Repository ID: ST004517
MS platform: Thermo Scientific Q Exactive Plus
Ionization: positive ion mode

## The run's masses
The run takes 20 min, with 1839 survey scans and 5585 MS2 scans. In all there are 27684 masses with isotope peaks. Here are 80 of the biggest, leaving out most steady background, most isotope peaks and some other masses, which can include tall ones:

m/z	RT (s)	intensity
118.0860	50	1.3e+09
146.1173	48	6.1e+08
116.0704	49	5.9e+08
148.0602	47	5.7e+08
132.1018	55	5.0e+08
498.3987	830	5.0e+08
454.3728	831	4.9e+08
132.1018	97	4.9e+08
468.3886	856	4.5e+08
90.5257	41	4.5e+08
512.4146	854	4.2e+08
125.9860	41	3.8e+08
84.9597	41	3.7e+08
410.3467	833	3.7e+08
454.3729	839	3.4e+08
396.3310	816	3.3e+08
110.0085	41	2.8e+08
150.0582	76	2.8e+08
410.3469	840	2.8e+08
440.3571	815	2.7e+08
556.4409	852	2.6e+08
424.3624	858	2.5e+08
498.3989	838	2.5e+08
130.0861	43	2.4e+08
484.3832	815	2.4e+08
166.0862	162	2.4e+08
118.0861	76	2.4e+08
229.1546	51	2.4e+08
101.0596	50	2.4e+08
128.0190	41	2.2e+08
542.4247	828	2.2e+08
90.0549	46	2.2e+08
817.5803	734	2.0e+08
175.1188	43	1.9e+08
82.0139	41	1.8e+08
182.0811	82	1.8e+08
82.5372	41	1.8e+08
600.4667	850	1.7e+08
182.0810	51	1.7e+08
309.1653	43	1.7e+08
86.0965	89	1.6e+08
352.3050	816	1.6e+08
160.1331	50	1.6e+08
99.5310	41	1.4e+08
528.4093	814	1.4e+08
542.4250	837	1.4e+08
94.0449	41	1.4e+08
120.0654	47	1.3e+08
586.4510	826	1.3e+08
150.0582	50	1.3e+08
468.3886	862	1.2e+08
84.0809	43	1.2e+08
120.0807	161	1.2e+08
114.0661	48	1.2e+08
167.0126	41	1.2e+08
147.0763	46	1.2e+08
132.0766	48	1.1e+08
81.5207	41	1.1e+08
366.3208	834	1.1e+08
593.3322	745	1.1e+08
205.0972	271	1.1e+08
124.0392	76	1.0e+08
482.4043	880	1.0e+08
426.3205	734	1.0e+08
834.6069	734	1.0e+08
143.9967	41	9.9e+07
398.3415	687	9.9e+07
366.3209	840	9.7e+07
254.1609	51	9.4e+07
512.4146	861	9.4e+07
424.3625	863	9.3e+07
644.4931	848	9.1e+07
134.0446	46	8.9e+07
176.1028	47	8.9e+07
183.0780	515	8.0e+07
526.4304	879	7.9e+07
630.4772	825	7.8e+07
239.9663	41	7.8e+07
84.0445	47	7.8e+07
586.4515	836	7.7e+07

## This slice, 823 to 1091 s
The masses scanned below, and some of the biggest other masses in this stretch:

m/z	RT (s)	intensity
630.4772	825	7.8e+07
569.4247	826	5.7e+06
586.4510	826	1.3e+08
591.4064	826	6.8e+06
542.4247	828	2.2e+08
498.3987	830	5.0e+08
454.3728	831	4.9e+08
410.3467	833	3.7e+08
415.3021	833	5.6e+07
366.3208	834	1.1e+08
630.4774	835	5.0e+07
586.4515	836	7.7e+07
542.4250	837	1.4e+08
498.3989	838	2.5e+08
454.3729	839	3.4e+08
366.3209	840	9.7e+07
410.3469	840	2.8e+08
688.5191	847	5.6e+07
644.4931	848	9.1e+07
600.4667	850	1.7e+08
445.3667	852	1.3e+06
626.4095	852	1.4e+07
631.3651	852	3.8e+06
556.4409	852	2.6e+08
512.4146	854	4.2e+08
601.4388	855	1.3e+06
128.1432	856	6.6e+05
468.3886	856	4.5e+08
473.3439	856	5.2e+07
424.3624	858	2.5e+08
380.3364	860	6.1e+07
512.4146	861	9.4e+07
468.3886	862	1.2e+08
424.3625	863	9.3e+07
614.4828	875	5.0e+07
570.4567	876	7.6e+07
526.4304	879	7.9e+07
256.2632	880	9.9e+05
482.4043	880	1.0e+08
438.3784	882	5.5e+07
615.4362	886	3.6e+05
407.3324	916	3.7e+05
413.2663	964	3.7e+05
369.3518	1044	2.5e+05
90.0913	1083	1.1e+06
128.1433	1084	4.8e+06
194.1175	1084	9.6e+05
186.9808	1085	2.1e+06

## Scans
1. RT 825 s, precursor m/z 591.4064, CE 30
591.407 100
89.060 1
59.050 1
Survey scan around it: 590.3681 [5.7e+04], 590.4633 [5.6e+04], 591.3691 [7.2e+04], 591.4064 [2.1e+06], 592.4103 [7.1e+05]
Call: Tentatively CCCCCCCCCCCOCCOCCOCCOCCOCCOCCOCCOCCOCCO or a related isomer (C29H60O10, [M+Na]+). This ion alone may not settle the call.
Peak formulas, by exact mass:
- 59.050: C3H7O+
- 89.060: C4H9O2+
- 591.407: precursor

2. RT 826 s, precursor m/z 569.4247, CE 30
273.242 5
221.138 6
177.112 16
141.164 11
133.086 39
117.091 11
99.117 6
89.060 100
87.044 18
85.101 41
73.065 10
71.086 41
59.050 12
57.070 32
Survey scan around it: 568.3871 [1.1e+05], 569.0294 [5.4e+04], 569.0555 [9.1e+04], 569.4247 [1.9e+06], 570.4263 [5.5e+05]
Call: Comes out with scan 1, and together they fit one molecule, C29H60O10, as [M+Na]+ there and [M+H]+ here. Tentatively CCCCCCCCCCCOCCOCCOCCOCCOCCOCCOCCOCCOCCO or a related isomer (C29H60O10, [M+H]+).
Peak formulas, by exact mass:
- 57.070: C4H9+
- 59.050: C3H7O+
- 71.086: C5H11+
- 73.065: C4H9O+
- 85.101: C6H13+
- 87.044: C4H7O2+
- 89.060: C4H9O2+
- 99.117: C7H15+
- 117.091: C6H13O2+
- 141.164: C10H21+
- 177.112: C8H17O4+
- 221.138: C10H21O5+
- 273.242: C16H33O3+

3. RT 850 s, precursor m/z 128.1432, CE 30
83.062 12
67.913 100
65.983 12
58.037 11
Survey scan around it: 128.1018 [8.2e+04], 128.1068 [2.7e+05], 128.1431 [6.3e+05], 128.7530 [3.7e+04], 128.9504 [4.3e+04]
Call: Best ion formula, uncertain: C8H18N+. Much of the strong signal is not assigned to this ion.

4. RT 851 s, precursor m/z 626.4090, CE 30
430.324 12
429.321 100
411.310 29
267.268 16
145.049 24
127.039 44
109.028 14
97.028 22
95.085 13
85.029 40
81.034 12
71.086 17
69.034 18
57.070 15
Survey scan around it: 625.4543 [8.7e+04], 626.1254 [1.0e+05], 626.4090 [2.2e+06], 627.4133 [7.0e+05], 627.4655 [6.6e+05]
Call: Tentatively CCCCCCCCCCCCCCCCCC(=O)OCC1OC(OC2OC(CO)C(O)C(O)C2O)C(O)C(O)C1O or a related isomer (C30H56O12, [M+NH4]+).
Peak formulas, by exact mass:
- 57.070: C4H9+
- 69.034: C4H5O+
- 71.086: C5H11+
- 81.034: C5H5O+
- 85.029: C4H5O2+
- 95.085: C7H11+
- 97.028: C5H5O2+
- 109.028: C6H5O2+
- 127.039: C6H7O3+
- 145.049: C6H9O4+
- 267.268: C18H35O+
- 429.321: C24H45O6+

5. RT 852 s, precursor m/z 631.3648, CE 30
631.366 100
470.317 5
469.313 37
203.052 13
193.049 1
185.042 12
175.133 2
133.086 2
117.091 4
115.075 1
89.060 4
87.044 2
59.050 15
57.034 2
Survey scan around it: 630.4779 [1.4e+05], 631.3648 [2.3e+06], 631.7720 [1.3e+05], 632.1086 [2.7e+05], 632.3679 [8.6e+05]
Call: Elutes with scan 4, and together they fit one molecule, C30H56O12, as [M+NH4]+ there and [M+Na]+ here. Tentatively CCCCCCCCCCCCCCCCCC(=O)OCC1OC(OC2OC(CO)C(O)C(O)C2O)C(O)C(O)C1O or a related isomer (C30H56O12, [M+Na]+). This ion alone may not settle the call.
Peak formulas, by exact mass:
- 57.034: C3H5O+
- 59.050: C3H7O+
- 87.044: C4H7O2+
- 89.060: C4H9O2+
- 117.091: C6H13O2+
- 175.133: C9H19O3+
- 185.042: C6H10NaO5+
- 203.052: C6H12NaO6+
- 469.313: C24H46NaO7+
- 631.366: precursor

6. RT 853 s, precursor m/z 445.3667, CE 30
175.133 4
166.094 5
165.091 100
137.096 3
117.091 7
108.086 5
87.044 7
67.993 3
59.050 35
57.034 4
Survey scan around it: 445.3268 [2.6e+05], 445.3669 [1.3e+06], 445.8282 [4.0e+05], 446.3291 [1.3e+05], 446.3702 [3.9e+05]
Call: C29H49O3+; most likely C29H48O3 as [M+H]+. No structure assigned.
Chance of each structure for C29H48O3 [M+H]+:
- 0.09 Cc1c(C)c2c(c(C)c1O)CCC(C)(CCCC(C)CCCC(C)CCCC(C)C=O)O2 (in silico)
- 0.04 Cc1c(C)c2c(c(C)c1O)CCC(C)(CCCC(C)CCCC(C)CCCC1(C)CO1)O2 (in silico)
- 0.03 Cc1c(C)c2c(c(C)c1O)CC(=O)C(C)(CCCC(C)CCCC(C)CCCC(C)C)O2
- 0.84 not listed
Peak formulas, by exact mass:
- 57.034: C3H5O+
- 59.050: C3H7O+
- 87.044: C4H7O2+
- 117.091: C6H13O2+
- 165.091: C10H13O2+

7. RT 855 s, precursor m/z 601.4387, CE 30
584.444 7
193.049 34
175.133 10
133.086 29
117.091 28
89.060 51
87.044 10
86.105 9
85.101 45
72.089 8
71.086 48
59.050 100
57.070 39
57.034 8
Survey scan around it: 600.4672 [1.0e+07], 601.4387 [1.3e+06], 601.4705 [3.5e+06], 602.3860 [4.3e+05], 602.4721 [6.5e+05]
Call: Small ions: 117.091 C6H13O2+, 89.060 C4H9O2+, 87.044 C4H7O2+, 85.101 C6H13+, 71.086 C5H11+, 59.050 C3H7O+, 57.070 C4H9+, 57.034 C3H5O+. No confident formula. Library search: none. The spectrum may be mixed.

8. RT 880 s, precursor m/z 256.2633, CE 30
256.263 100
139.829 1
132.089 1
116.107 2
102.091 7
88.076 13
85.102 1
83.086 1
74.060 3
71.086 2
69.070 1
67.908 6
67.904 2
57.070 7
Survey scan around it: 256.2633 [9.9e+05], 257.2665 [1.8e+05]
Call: [M+H]+ of C16H33NO; probably Palmitamide, CCCCCCCCCCCCCCCC(N)=O or a near isomer. Likely class: Fatty Acyls.
Peak formulas, by exact mass:
- 57.070: C4H9+
- 69.070: C5H9+
- 71.086: C5H11+
- 74.060: C3H8NO+
- 83.086: C6H11+
- 85.102: C6H13+
- 88.076: C4H10NO+
- 102.091: C5H12NO+
- 116.107: C6H14NO+
- 256.263: precursor

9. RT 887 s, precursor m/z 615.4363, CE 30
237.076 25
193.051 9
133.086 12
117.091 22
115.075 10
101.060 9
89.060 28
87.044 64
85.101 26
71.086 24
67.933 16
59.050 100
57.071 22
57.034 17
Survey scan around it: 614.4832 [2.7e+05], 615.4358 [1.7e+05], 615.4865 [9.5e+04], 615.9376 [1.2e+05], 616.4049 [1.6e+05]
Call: Small ions: 117.091 C6H13O2+, 115.075 C6H11O2+, 101.060 C5H9O2+, 89.060 C4H9O2+, 87.044 C4H7O2+, 85.101 C6H13+, 71.086 C5H11+, 59.050 C3H7O+, 57.071 C4H9+, 57.034 C3H5O+. No confident formula. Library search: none. The spectrum may be mixed.

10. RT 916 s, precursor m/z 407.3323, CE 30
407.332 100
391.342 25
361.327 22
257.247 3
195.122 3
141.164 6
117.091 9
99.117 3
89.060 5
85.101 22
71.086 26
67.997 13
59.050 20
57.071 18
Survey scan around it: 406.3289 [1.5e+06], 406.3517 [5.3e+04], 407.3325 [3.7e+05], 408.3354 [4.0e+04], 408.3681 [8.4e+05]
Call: Mass differences fit CH2O2 to 361.327. Small ions: 141.164 C10H21+, 117.091 C6H13O2+, 99.117 C7H15+, 89.060 C4H9O2+, 85.101 C6H13+, 71.086 C5H11+, 59.050 C3H7O+, 57.071 C4H9+. No confident formula. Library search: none.

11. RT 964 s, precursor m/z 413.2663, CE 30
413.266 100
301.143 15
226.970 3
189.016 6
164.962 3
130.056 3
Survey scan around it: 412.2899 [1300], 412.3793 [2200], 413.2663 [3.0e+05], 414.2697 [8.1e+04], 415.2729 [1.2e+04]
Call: The ion is C24H38NaO4+. This scan alone may not settle the call.

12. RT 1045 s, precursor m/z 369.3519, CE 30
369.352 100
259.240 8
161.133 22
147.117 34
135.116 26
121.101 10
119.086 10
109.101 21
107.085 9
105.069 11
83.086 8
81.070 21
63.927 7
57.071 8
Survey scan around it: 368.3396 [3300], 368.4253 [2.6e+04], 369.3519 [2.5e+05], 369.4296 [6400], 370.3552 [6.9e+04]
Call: The ion is C27H45+.
Chance of each structure:
- 0.14 Cholestan-3-One, CC(C)CCCC(C)C1CCC2C3CCC4CC(=O)CCC4(C)C3CCC12C as [M+H-H2O]+
- 0.05 5-beta-cholestan-3-beta,6-beta-diol, CC(C)CCCC(C)C1CCC2C3CC(O)C4CC(O)CCC4(C)C3CCC12C as [M+H-2H2O]+
- 0.05 CC(C)CCCC(C)C1CCC2C3CCC4CC(O)CC(O)C4(C)C3CCC12C as [M+H-2H2O]+
- 0.03 5alpha-Hydroxycholesterol, CC(C)CCCC(C)C1CCC2C3CCC4(O)CC(O)CCC4(C)C3CCC12C as [M+H-2H2O]+
- 0.03 5beta-cholestane-3alpha,7alpha-diol, CC(C)CCCC(C)C1CCC2C3C(O)CC4CC(O)CCC4(C)C3CCC12C as [M+H-2H2O]+
- 0.70 not listed
Peak formulas, by exact mass:
- 57.071: C4H9+
- 81.070: C6H9+
- 83.086: C6H11+
- 105.069: C8H9+
- 107.085: C8H11+
- 109.101: C8H13+
- 119.086: C9H11+
- 121.101: C9H13+
- 135.116: C10H15+
- 147.117: C11H15+
- 161.133: C12H17+
- 369.352: precursor

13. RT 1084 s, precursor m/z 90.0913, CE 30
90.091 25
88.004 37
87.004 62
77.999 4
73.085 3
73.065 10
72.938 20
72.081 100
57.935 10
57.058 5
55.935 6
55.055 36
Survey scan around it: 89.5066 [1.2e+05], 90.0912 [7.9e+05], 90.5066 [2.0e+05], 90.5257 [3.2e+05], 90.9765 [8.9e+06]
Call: [M+H]+ of C4H11NO, probably Dimethylethanolamine, CN(C)CCO.
Chance of each structure for C4H11NO [M+H]+:
- 0.71 Dimethylethanolamine, CN(C)CCO
- 0.04 1-(dimethylamino)ethanol, CC(O)N(C)C
- 0.03 1-(methylamino)propan-2-ol, CNCC(C)O
- 0.22 not listed
Peak formulas, by exact mass:
- 55.055: C4H7+ loss of H2O + NH3
- 72.081: C4H10N+ loss of H2O
- 73.065: C4H9O+ loss of NH3
- 90.091: precursor

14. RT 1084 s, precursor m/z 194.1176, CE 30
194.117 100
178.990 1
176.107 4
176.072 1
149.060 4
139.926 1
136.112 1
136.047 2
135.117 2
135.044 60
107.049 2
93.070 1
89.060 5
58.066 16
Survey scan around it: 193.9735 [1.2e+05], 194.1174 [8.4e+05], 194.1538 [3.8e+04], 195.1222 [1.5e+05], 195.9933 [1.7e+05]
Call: Tentatively (4-carboxyphenyl)methyl-trimethylazanium, C[N+](C)(C)Cc1ccc(C(=O)O)cc1 or a related isomer (C11H16NO2, [M]+).
Chance of each structure for C11H16NO2 [M]+:
- 0.34 (4-carboxyphenyl)methyl-trimethylazanium, C[N+](C)(C)Cc1ccc(C(=O)O)cc1
- 0.06 (3-carboxyphenyl)methyl-trimethylazanium, C[N+](C)(C)Cc1cccc(C(=O)O)c1
- 0.60 not listed
Peak formulas, by exact mass:
- 58.066: C3H8N+
- 135.044: C8H7O2+ loss of C3H9N
- 149.060: C9H9O2+ loss of C2H7N
- 176.107: C11H14NO+ loss of H2O
- 194.117: precursor

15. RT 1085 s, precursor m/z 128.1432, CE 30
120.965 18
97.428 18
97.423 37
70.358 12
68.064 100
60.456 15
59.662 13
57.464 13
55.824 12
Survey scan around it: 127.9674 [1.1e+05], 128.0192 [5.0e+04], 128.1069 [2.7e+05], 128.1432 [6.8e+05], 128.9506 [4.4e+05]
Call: Best ion formula, uncertain: C8H18N+. This scan alone may not settle the call. Much of the strong signal is not assigned to this ion.

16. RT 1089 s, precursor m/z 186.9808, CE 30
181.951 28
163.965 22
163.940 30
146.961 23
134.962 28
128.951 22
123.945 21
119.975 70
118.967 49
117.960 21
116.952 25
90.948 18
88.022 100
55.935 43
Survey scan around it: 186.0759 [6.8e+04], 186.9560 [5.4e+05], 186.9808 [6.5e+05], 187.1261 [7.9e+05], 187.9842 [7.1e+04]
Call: Likely inorganic or metal-containing ion. The spectrum may be mixed.

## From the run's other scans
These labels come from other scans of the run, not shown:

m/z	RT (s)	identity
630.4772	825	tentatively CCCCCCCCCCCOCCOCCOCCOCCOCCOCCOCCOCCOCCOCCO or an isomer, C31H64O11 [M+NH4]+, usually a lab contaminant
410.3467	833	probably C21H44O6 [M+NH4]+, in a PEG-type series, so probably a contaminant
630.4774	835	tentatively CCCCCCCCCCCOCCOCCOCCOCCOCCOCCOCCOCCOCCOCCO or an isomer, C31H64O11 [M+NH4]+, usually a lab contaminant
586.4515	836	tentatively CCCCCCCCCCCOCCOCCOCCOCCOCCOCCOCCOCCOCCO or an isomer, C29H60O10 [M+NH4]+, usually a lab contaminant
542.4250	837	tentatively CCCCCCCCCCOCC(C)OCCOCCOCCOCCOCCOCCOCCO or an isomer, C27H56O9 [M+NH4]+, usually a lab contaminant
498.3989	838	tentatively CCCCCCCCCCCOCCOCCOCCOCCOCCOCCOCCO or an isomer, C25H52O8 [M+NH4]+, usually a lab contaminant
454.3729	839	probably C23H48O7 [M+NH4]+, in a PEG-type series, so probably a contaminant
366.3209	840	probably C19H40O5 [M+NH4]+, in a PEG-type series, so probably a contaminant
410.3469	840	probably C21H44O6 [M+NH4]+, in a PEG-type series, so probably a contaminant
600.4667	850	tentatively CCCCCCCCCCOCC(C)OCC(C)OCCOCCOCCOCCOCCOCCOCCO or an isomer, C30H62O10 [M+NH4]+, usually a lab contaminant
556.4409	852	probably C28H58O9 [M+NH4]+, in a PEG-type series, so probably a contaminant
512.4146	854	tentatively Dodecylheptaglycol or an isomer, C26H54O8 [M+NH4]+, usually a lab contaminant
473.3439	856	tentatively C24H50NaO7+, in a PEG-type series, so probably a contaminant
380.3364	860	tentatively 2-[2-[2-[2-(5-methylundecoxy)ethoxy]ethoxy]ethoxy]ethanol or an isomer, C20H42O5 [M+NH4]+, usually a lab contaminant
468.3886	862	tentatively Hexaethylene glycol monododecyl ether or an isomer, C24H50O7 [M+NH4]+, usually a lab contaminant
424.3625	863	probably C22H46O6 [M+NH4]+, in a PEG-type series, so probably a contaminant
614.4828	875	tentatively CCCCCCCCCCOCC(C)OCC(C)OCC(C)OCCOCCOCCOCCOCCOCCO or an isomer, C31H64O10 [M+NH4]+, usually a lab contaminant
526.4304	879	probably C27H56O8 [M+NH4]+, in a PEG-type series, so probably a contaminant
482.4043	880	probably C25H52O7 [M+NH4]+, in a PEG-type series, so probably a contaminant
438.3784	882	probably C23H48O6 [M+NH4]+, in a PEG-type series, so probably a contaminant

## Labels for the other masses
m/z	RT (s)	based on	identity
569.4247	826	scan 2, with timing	probably [M+H]+ of the molecule that gives 591.4064 (tentatively CCCCCCCCCCCOCCOCCOCCOCCOCCOCCOCCOCCOCCO or an isomer), usually a lab contaminant
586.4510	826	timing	probably [M+NH4]+ of the molecule that gives 591.4064 (tentatively CCCCCCCCCCCOCCOCCOCCOCCOCCOCCOCCOCCOCCO or an isomer), usually a lab contaminant
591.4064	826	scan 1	tentatively CCCCCCCCCCCOCCOCCOCCOCCOCCOCCOCCOCCOCCO or an isomer, C29H60O10 [M+Na]+, usually a lab contaminant
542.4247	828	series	probably an ethoxylated polymer, in a series 44.026 Da apart in neutral mass
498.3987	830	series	probably an ethoxylated polymer, in a series 44.026 Da apart in neutral mass
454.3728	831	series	probably an ethoxylated polymer, in a series 44.026 Da apart in neutral mass
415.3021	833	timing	probably [M+Na]+ of the molecule that gives 410.3467 (C21H44O6), in a PEG-type series, so probably a contaminant
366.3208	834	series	probably an ethoxylated polymer, in a series 44.026 Da apart in neutral mass
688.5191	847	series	probably an ethoxylated polymer, in a series 44.026 Da apart in neutral mass
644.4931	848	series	probably an ethoxylated polymer, in a series 44.026 Da apart in neutral mass
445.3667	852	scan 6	probably C29H48O3 [M+H]+
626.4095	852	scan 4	tentatively CCCCCCCCCCCCCCCCCC(=O)OCC1OC(OC2OC(CO)C(O)C(O)C2O)C(O)C(O)C1O or an isomer, C30H56O12 [M+NH4]+
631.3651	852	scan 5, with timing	probably [M+Na]+ of the molecule that gives 626.4095 (C30H56O12)
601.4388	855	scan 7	unlabelled
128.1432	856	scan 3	tentatively C8H18N+ (the spectrum may be mixed)
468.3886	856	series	probably an ethoxylated polymer, in a series 44.026 Da apart in neutral mass
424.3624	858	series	probably an ethoxylated polymer, in a series 44.026 Da apart in neutral mass
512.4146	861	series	probably an ethoxylated polymer, in a series 44.026 Da apart in neutral mass
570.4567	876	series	probably an ethoxylated polymer, in a series 44.026 Da apart in neutral mass
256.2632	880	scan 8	likely Palmitamide or an isomer, C16H33NO [M+H]+, usually a lab contaminant
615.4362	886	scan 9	unlabelled
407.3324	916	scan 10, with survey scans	probably an isotope peak of 406.3290
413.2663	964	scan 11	probably C24H38NaO4+
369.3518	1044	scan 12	C27H45+
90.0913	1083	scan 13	likely Dimethylethanolamine, C4H11NO [M+H]+
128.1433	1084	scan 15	tentatively C8H18N+ (the spectrum may be mixed)
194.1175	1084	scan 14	tentatively (4-carboxyphenyl)methyl-trimethylazanium or an isomer, C11H16NO2 [M]+, usually a lab contaminant
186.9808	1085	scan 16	probably an inorganic or metal-containing ion

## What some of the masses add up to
- At 826 s, 3 masses probably come from one molecule, tentatively CCCCCCCCCCCOCCOCCOCCOCCOCCOCCOCCOCCOCCO or an isomer (C29H60O10), usually a lab contaminant: 591.4064 [M+Na]+, 569.4247 [M+H]+ and 586.4510 [M+NH4]+.
- At 833 s, 2 masses probably come from one molecule, C21H44O6, in a PEG-type series, so probably a contaminant: 410.3467 [M+NH4]+ and 415.3021 [M+Na]+.
- At 852 s, 2 masses probably come from one molecule, tentatively CCCCCCCCCCCCCCCCCC(=O)OCC1OC(OC2OC(CO)C(O)C(O)C2O)C(O)C(O)C1O or an isomer (C30H56O12): 626.4095 [M+NH4]+ and 631.3651 [M+Na]+.